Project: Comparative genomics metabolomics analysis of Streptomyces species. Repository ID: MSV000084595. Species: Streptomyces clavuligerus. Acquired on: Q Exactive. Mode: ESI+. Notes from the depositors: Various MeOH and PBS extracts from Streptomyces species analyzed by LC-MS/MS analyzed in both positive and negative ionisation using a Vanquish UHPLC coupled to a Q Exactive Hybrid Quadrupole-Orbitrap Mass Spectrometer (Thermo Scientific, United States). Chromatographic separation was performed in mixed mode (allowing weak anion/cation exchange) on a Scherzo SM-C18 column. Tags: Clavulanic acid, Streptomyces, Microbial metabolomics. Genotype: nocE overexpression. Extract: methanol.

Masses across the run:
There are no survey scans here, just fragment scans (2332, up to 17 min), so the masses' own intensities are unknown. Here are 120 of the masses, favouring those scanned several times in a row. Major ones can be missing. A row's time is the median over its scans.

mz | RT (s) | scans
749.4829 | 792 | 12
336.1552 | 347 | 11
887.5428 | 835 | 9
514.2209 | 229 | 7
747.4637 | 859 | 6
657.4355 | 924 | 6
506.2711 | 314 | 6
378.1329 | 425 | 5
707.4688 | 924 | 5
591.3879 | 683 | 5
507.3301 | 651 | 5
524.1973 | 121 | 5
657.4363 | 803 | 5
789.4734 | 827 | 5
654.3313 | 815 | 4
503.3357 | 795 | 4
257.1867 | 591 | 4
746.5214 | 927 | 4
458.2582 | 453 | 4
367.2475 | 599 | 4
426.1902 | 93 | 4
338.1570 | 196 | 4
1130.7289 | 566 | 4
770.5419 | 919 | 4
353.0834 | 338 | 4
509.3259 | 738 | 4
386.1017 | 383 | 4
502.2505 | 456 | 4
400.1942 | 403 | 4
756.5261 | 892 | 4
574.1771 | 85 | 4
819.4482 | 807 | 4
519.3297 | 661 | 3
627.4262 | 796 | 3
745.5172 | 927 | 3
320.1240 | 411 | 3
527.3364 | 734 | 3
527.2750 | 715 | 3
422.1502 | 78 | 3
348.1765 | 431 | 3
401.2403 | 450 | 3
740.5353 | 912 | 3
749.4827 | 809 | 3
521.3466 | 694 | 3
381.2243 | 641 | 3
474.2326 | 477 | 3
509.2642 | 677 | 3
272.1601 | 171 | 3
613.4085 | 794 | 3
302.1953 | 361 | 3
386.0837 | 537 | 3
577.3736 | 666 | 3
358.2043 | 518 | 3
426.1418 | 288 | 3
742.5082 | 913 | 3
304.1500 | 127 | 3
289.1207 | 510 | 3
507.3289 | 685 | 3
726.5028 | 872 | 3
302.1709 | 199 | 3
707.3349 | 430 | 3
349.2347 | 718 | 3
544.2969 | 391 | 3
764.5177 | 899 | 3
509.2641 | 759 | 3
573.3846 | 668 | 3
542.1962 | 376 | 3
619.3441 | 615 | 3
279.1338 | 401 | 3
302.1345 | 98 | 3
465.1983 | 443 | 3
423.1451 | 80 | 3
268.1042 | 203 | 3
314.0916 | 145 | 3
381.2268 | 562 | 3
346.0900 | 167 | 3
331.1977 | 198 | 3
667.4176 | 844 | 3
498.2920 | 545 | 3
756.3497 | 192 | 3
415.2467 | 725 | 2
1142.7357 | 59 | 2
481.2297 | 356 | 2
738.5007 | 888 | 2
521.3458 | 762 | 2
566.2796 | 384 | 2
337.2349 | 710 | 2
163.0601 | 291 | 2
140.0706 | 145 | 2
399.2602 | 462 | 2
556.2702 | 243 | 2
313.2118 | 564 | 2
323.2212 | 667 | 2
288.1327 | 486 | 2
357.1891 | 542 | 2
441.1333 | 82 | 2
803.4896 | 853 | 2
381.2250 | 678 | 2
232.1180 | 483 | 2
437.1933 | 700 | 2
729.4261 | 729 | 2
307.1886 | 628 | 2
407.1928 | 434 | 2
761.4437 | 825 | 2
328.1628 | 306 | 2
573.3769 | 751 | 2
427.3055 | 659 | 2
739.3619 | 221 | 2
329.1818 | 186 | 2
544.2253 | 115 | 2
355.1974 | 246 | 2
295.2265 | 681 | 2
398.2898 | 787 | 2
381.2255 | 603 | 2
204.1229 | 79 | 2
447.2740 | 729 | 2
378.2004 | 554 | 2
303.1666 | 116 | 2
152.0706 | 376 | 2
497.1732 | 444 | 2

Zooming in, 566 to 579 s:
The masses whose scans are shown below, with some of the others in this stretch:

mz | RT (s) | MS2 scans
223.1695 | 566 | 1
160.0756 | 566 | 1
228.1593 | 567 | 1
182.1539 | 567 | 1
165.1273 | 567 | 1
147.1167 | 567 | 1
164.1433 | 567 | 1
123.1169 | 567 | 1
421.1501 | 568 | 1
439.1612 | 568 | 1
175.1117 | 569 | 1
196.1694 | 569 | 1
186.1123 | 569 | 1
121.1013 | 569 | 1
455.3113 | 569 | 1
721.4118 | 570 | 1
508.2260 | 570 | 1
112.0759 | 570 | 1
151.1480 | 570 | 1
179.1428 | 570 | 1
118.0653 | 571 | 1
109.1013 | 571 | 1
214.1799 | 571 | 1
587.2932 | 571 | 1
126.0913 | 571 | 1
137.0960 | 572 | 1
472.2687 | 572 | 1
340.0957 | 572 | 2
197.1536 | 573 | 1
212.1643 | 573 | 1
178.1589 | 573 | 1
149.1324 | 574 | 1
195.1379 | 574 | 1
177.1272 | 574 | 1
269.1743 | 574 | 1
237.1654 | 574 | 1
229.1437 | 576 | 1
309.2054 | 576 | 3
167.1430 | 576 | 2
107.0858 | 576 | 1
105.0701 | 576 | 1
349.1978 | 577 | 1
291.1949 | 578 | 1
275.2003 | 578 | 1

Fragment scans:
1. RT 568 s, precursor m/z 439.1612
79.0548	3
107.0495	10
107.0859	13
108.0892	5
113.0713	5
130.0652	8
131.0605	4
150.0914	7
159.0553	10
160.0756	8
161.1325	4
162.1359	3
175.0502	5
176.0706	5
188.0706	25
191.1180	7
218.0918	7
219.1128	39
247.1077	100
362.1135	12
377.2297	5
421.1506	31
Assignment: Tentatively O-thaxtomin A, CN1C(=O)C(O)(Cc2ccccc2O)N(C)C(=O)C1Cc1c[nH]c2cccc([N+](=O)[O-])c12 or a related isomer (C22H22N4O6, [M+H]+). Estimated probability 0.51. Likely class: Carboxylic acids and derivatives.
Peak assignments: 107.0495 C7H7O+; 107.0859 C8H11+; 113.0713 C5H9N2O+; 130.0652 C9H8N+; 150.0914 C9H12NO+; 159.0553 C9H7N2O+; 160.0756 C10H10NO+; 175.0502 C9H7N2O2+; 176.0706 C10H10NO2+; 188.0706 C11H10NO2+; 191.1180 C11H15N2O+; 218.0918 C11H12N3O2+; 219.1128 C12H15N2O2+; 247.1077 C13H15N2O3+; 362.1135 C20H16N3O4+; 421.1506 C22H21N4O5+

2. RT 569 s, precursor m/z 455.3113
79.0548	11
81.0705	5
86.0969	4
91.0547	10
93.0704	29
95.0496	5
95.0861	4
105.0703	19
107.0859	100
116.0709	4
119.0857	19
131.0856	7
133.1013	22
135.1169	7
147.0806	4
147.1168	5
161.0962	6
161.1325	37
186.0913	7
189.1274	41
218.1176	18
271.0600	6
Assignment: Ion formula probably C24H43N2O6+. Another ion of the same compound would help confirm this. Estimated probability 0.82.
Peak assignments: 79.0548 C6H7+; 81.0705 C6H9+; 86.0969 C5H12N+; 91.0547 C7H7+; 93.0704 C7H9+; 95.0496 C6H7O+; 105.0703 C8H9+; 107.0859 C8H11+; 119.0857 C9H11+; 131.0856 C10H11+; 133.1013 C10H13+; 135.1169 C10H15+; 147.0806 C10H11O+; 147.1168 C11H15+; 161.0962 C11H13O+; 161.1325 C12H17+; 186.0913 C12H12NO+; 189.1274 C13H17O+; 218.1176 C13H16NO2+

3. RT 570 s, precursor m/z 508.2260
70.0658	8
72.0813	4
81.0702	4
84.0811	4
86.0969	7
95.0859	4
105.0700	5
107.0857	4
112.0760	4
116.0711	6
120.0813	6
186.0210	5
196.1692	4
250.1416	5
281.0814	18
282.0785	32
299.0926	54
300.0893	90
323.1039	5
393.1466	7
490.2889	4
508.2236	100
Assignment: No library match. No confident formula. Low-mass fragments fit 120.0813 C8H10N+, 116.0711 C5H10NO2+, 105.0700 C8H9+, 86.0969 C5H12N+.

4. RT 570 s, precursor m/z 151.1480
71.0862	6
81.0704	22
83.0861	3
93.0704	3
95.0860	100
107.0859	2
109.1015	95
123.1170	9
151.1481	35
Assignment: Ion formula C11H19+; adduct and structure open. Estimated probability 1.00.
Peak assignments: 71.0862 C5H11+; 81.0704 C6H9+; 95.0860 C7H11+; 109.1015 C8H13+; 123.1170 C9H15+; 151.1481 C11H19+ precursor

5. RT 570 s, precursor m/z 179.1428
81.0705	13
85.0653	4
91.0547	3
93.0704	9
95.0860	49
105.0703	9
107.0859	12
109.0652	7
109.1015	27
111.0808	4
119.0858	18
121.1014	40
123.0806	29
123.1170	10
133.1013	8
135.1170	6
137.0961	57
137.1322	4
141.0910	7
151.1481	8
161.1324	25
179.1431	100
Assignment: Ion formula C12H19O+; adduct and structure open. Estimated probability 1.00.
Peak assignments: 81.0705 C6H9+; 85.0653 C5H9O+; 91.0547 C7H7+; 93.0704 C7H9+; 95.0860 C7H11+; 105.0703 C8H9+; 107.0859 C8H11+; 109.0652 C7H9O+; 109.1015 C8H13+; 111.0808 C7H11O+; 119.0858 C9H11+; 121.1014 C9H13+; 123.0806 C8H11O+; 123.1170 C9H15+; 133.1013 C10H13+; 135.1170 C10H15+; 137.0961 C9H13O+; 137.1322 C10H17+; 151.1481 C11H19+; 161.1324 C12H17+; 179.1431 C12H19O+ precursor

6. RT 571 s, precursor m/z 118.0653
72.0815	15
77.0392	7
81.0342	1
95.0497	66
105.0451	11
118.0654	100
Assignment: Ion formula probably C8H8N+. A better scan would help confirm this.

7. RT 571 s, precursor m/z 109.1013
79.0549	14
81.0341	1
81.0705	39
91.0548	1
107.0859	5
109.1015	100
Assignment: Ion formula C8H13+; adduct and structure open. Estimated probability 1.00.
Peak assignments: 79.0549 C6H7+; 81.0705 C6H9+; 109.1015 C8H13+ precursor

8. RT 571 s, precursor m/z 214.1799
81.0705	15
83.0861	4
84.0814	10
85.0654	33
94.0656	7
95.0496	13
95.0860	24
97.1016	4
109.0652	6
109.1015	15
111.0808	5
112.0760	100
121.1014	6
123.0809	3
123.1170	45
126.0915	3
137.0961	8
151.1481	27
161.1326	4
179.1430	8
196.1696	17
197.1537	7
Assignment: Ion formula C12H24NO2+; adduct and structure open. Estimated probability 0.98.
Peak assignments: 81.0705 C6H9+; 83.0861 C6H11+; 84.0814 C5H10N+; 85.0654 C5H9O+; 94.0656 C6H8N+; 95.0496 C6H7O+; 95.0860 C7H11+; 97.1016 C7H13+; 109.0652 C7H9O+; 109.1015 C8H13+; 111.0808 C7H11O+; 112.0760 C6H10NO+; 121.1014 C9H13+; 123.1170 C9H15+; 137.0961 C9H13O+; 151.1481 C11H19+; 179.1430 C12H19O+; 196.1696 C12H22NO+; 197.1537 C12H21O2+

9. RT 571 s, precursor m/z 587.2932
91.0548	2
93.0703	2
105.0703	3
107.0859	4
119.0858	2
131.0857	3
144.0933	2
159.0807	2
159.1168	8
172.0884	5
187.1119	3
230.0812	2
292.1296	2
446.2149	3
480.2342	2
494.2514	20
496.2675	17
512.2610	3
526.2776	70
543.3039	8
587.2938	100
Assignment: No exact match. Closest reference: Geldanamycin, COc1c(O)cc2c(O)c1C=C(C)CC(OC)C(O)C(C)C=C(C)C(OC(N)=O)C(OC)C=CC=C(C)C(=O)N2 ([M+Na]+ 583.2626), shifted by +4.0313 (+H4). That gives C29H44N2O9 ([M+Na]+). Reads as four more hydrogens. Treat the relationship as a lead only.
Peak assignments: 93.0703 C7H9+; 105.0703 C8H9+; 107.0859 C8H11+; 119.0858 C9H11+; 131.0857 C10H11+; 159.0807 C11H11O+; 159.1168 C12H15+; 187.1119 C13H15O+; 446.2149 C22H33NNaO7+; 494.2514 C27H37NNaO6+; 496.2675 C27H39NNaO6+; 512.2610 C27H39NNaO7+; 526.2776 C28H41NNaO7+; 543.3039 C28H44N2NaO7+; 587.2938 C29H44N2NaO9+ precursor

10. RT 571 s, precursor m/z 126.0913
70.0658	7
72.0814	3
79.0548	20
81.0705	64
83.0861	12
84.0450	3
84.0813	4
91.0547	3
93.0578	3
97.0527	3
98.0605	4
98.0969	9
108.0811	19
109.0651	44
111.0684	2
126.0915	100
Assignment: Ion formula C7H12NO+; adduct and structure open. Estimated probability 1.00.
Peak assignments: 70.0658 C4H8N+; 72.0814 C4H10N+; 79.0548 C6H7+; 81.0705 C6H9+; 83.0861 C6H11+; 84.0450 C4H6NO+; 84.0813 C5H10N+; 91.0547 C7H7+; 98.0605 C5H8NO+; 98.0969 C6H12N+; 108.0811 C7H10N+; 109.0651 C7H9O+; 126.0915 C7H12NO+ precursor

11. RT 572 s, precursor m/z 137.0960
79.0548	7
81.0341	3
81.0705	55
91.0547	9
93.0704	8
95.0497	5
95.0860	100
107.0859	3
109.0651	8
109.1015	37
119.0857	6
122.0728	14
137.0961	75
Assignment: Ion formula C9H13O+; adduct and structure open. Estimated probability 1.00.
Peak assignments: 79.0548 C6H7+; 81.0705 C6H9+; 91.0547 C7H7+; 93.0704 C7H9+; 95.0497 C6H7O+; 95.0860 C7H11+; 109.0651 C7H9O+; 109.1015 C8H13+; 119.0857 C9H11+; 122.0728 C8H10O+•; 137.0961 C9H13O+ precursor

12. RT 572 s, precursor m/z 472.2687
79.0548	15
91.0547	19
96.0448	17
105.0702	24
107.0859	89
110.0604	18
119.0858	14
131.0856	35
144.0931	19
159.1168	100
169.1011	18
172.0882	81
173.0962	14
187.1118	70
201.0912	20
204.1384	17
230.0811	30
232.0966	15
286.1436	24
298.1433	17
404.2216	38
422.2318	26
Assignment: Ion formula C27H38NO6+; adduct and structure open. Estimated probability 0.97.
Peak assignments: 79.0548 C6H7+; 91.0547 C7H7+; 96.0448 C5H6NO+; 105.0702 C8H9+; 107.0859 C8H11+; 110.0604 C6H8NO+; 119.0858 C9H11+; 131.0856 C10H11+; 144.0931 C11H12+•; 159.1168 C12H15+; 169.1011 C13H13+; 172.0882 C12H12O+•; 173.0962 C12H13O+; 187.1118 C13H15O+; 201.0912 C13H13O2+; 204.1384 C13H18NO+; 230.0811 C13H12NO3+; 232.0966 C13H14NO3+; 286.1436 C17H20NO3+; 298.1433 C18H20NO3+; 404.2216 C26H30NO3+

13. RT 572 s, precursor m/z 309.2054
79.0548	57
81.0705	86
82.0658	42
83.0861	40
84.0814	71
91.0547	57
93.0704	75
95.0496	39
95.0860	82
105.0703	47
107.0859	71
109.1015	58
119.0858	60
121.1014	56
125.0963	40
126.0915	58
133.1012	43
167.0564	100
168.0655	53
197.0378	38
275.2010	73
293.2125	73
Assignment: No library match. No confident formula. Low-mass fragments fit 167.0564 C6H7N4O2+, 133.1012 C10H13+, 125.0963 C8H13O+, 121.1014 C9H13+, 119.0858 C9H11+, 109.1015 C8H13+, 107.0859 C8H11+, 105.0703 C8H9+, 95.0860 C7H11+, 95.0496 C6H7O+, 93.0704 C7H9+, 91.0547 C7H7+, 84.0814 C5H10N+, 83.0861 C6H11+, 81.0705 C6H9+, 79.0548 C6H7+. Possible markers: 91.0547 (benzyl or tropylium), 84.0814 (lysine or pipecolate immonium).

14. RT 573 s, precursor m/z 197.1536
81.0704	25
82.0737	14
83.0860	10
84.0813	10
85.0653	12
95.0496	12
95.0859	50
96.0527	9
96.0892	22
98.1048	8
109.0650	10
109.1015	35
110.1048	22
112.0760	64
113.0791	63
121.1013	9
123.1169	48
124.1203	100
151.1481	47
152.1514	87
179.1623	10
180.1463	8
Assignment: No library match. No confident formula. Mass differences fit CH2O2 to 151.1481. Low-mass fragments fit 151.1481 C11H19+, 123.1169 C9H15+, 121.1013 C9H13+, 109.1015 C8H13+, 109.0650 C7H9O+, 95.0859 C7H11+, 95.0496 C6H7O+, 85.0653 C5H9O+, 83.0860 C6H11+, 81.0704 C6H9+.

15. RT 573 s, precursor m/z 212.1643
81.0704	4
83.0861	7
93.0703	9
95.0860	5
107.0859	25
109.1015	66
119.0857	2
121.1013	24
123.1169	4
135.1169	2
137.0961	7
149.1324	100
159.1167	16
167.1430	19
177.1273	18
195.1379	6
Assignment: Ion formula C12H22NO2+; adduct and structure open. Estimated probability 1.00.
Peak assignments: 83.0861 C6H11+; 93.0703 C7H9+; 95.0860 C7H11+; 107.0859 C8H11+; 109.1015 C8H13+; 121.1013 C9H13+; 123.1169 C9H15+; 137.0961 C9H13O+; 149.1324 C11H17+; 159.1167 C12H15+; 167.1430 C11H19O+; 177.1273 C12H17O+; 195.1379 C12H19O2+

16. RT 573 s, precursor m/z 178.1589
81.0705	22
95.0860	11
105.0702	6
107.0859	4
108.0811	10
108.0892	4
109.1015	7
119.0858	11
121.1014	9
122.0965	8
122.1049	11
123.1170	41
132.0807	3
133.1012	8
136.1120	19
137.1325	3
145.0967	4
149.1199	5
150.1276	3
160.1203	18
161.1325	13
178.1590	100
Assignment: Ion formula C12H20N+; adduct and structure open. Estimated probability 0.99.
Peak assignments: 81.0705 C6H9+; 95.0860 C7H11+; 105.0702 C8H9+; 107.0859 C8H11+; 108.0811 C7H10N+; 109.1015 C8H13+; 119.0858 C9H11+; 121.1014 C9H13+; 122.0965 C8H12N+; 123.1170 C9H15+; 133.1012 C10H13+; 136.1120 C9H14N+; 137.1325 C10H17+; 149.1199 C10H15N+•; 150.1276 C10H16N+; 161.1325 C12H17+; 178.1590 C12H20N+ precursor

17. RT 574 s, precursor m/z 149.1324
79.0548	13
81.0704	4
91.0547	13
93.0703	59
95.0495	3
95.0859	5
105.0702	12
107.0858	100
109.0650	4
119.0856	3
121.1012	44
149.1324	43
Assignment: Ion formula C11H17+; adduct and structure open. Estimated probability 1.00.
Peak assignments: 79.0548 C6H7+; 81.0704 C6H9+; 91.0547 C7H7+; 93.0703 C7H9+; 95.0859 C7H11+; 105.0702 C8H9+; 107.0858 C8H11+; 121.1012 C9H13+; 149.1324 C11H17+ precursor

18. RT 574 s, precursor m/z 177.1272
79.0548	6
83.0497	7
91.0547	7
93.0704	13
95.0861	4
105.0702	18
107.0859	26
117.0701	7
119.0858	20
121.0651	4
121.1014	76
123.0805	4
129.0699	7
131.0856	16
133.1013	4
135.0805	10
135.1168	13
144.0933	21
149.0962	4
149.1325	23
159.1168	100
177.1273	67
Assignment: Ion formula C12H17O+; adduct and structure open. Estimated probability 1.00.
Peak assignments: 79.0548 C6H7+; 83.0497 C5H7O+; 91.0547 C7H7+; 93.0704 C7H9+; 105.0702 C8H9+; 107.0859 C8H11+; 117.0701 C9H9+; 119.0858 C9H11+; 121.1014 C9H13+; 129.0699 C10H9+; 131.0856 C10H11+; 135.0805 C9H11O+; 135.1168 C10H15+; 144.0933 C11H12+•; 149.1325 C11H17+; 159.1168 C12H15+; 177.1273 C12H17O+ precursor

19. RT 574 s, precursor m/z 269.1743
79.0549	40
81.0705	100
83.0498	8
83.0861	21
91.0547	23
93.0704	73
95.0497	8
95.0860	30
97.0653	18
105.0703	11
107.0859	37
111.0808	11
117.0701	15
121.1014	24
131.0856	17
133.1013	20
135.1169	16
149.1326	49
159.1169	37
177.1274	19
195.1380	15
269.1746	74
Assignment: Ion formula C15H25O4+; adduct and structure open. Estimated probability 1.00.
Peak assignments: 79.0549 C6H7+; 81.0705 C6H9+; 83.0498 C5H7O+; 83.0861 C6H11+; 91.0547 C7H7+; 93.0704 C7H9+; 95.0497 C6H7O+; 95.0860 C7H11+; 97.0653 C6H9O+; 105.0703 C8H9+; 107.0859 C8H11+; 111.0808 C7H11O+; 117.0701 C9H9+; 121.1014 C9H13+; 131.0856 C10H11+; 133.1013 C10H13+; 135.1169 C10H15+; 149.1326 C11H17+; 159.1169 C12H15+; 177.1274 C12H17O+; 195.1380 C12H19O2+; 269.1746 C15H25O4+ precursor

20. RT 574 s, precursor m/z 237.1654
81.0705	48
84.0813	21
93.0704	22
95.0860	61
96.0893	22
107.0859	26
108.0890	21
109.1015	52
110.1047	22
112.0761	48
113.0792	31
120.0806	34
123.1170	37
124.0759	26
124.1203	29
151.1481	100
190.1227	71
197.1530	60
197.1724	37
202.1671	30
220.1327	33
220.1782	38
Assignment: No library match. No confident formula. Low-mass fragments fit 151.1481 C11H19+, 123.1170 C9H15+, 107.0859 C8H11+, 93.0704 C7H9+, 81.0705 C6H9+.

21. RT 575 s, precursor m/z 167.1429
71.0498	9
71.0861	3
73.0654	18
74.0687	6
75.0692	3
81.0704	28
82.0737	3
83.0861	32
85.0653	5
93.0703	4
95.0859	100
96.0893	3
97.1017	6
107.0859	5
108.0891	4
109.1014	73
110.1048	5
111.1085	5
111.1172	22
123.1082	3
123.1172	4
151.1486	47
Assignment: Ion formula C11H19O+; adduct and structure open. Estimated probability 1.00.
Peak assignments: 71.0498 C4H7O+; 73.0654 C4H9O+; 81.0704 C6H9+; 83.0861 C6H11+; 85.0653 C5H9O+; 93.0703 C7H9+; 95.0859 C7H11+; 97.1017 C7H13+; 107.0859 C8H11+; 109.1014 C8H13+; 111.1172 C8H15+; 123.1172 C9H15+

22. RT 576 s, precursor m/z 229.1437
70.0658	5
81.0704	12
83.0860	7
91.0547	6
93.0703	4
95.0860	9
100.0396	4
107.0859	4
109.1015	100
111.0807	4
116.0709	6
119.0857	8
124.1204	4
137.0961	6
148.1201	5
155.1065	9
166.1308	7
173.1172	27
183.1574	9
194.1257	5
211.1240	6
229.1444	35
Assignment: Ion C12H21O4+, likely [M+H]+ of C12H20O4; structure open. Estimated probability 0.88.
Peak assignments: 81.0704 C6H9+; 83.0860 C6H11+; 91.0547 C7H7+; 95.0860 C7H11+; 109.1015 C8H13+; 111.0807 C7H11O+; 119.0857 C9H11+; 137.0961 C9H13O+; 155.1065 C9H15O2+; 173.1172 C9H17O3+; 229.1444 C12H21O4+ precursor

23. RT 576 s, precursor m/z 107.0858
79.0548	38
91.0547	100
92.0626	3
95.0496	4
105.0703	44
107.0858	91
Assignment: Ion formula C8H11+; adduct and structure open. Estimated probability 1.00.
Structure candidates for C8H12O [M+H-H2O]+, most likely first: 2,5-dimethylcyclohexa-2,4-dien-1-ol, CC1=CC=C(C)C(O)C1 0.07; 1,5-dimethylcyclohexa-2,4-dien-1-ol, CC1=CC=CC(C)(O)C1 0.06; 1,4-dimethylcyclohexa-2,4-dien-1-ol, CC1=CCC(C)(O)C=C1 0.05; other 0.82
Peak assignments: 79.0548 C6H7+; 91.0547 C7H7+; 107.0858 C8H11+ precursor

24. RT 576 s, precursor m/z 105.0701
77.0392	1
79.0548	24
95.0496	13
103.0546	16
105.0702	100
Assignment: Ion formula C8H9+; adduct and structure open.

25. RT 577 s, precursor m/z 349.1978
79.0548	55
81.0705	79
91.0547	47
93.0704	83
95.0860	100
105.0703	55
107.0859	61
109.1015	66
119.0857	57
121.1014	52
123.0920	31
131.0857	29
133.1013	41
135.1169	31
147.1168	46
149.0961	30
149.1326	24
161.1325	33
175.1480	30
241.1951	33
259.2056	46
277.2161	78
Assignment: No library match. No confident formula. Low-mass fragments fit 161.1325 C12H17+, 149.1326 C11H17+, 149.0961 C10H13O+, 147.1168 C11H15+, 135.1169 C10H15+, 133.1013 C10H13+, 131.0857 C10H11+, 123.0920 C7H11N2+, 121.1014 C9H13+, 119.0857 C9H11+, 109.1015 C8H13+, 107.0859 C8H11+, 105.0703 C8H9+, 95.0860 C7H11+, 93.0704 C7H9+, 91.0547 C7H7+, 81.0705 C6H9+, 79.0548 C6H7+. Possible markers: 91.0547 (benzyl or tropylium).

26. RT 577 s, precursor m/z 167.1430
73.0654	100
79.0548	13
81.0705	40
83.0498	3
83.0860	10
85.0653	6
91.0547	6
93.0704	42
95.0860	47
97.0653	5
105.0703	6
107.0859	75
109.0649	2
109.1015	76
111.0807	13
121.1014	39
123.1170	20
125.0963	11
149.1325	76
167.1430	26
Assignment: Ion formula C11H19O+; adduct and structure open. Estimated probability 1.00.
Peak assignments: 73.0654 C4H9O+; 79.0548 C6H7+; 81.0705 C6H9+; 83.0860 C6H11+; 85.0653 C5H9O+; 91.0547 C7H7+; 93.0704 C7H9+; 95.0860 C7H11+; 97.0653 C6H9O+; 105.0703 C8H9+; 107.0859 C8H11+; 109.1015 C8H13+; 111.0807 C7H11O+; 121.1014 C9H13+; 123.1170 C9H15+; 125.0963 C8H13O+; 149.1325 C11H17+; 167.1430 C11H19O+ precursor

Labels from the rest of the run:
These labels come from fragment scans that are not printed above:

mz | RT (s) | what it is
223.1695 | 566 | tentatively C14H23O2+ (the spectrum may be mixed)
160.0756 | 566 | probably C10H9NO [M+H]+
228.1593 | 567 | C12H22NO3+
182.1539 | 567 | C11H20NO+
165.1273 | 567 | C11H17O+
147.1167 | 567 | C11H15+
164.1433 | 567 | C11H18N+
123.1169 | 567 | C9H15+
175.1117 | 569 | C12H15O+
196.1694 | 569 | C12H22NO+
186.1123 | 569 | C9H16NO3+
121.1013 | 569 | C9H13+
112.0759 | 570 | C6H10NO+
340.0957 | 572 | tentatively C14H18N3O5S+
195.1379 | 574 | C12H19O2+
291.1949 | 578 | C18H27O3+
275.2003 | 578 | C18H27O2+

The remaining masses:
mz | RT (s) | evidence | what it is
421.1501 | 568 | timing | probably [M+H-H2O]+ of the molecule that gives 439.1612 (tentatively O-thaxtomin A or an isomer)
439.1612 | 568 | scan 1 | tentatively O-thaxtomin A or an isomer, C22H22N4O6 [M+H]+
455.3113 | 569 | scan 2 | tentatively C24H43N2O6+
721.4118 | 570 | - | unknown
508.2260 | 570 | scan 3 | unknown
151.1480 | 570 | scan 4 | C11H19+
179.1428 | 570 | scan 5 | C12H19O+
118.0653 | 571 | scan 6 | tentatively C8H8N+
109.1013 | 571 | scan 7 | C8H13+
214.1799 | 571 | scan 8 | C12H24NO2+
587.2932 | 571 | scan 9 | probably C29H44N2O9 [M+Na]+
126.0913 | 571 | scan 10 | C7H12NO+
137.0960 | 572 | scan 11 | C9H13O+
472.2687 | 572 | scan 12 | C27H38NO6+
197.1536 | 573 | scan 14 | unknown
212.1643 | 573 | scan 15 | C12H22NO2+
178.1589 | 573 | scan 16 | C12H20N+
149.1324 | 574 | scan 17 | C11H17+
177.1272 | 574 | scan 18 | C12H17O+
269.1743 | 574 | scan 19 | C15H25O4+
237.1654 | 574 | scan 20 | unknown
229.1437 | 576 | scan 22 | probably C12H20O4 [M+H]+
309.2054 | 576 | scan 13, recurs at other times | unknown (perhaps background, or a peak's tail)
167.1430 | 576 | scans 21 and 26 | C11H19O+
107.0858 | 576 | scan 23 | C8H11+
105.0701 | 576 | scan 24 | probably C8H9+
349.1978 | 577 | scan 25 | unknown

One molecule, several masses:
- At 568 s, 2 masses probably come from one molecule, tentatively O-thaxtomin A or an isomer (C22H22N4O6): 439.1612 [M+H]+ and 421.1501 [M+H-H2O]+.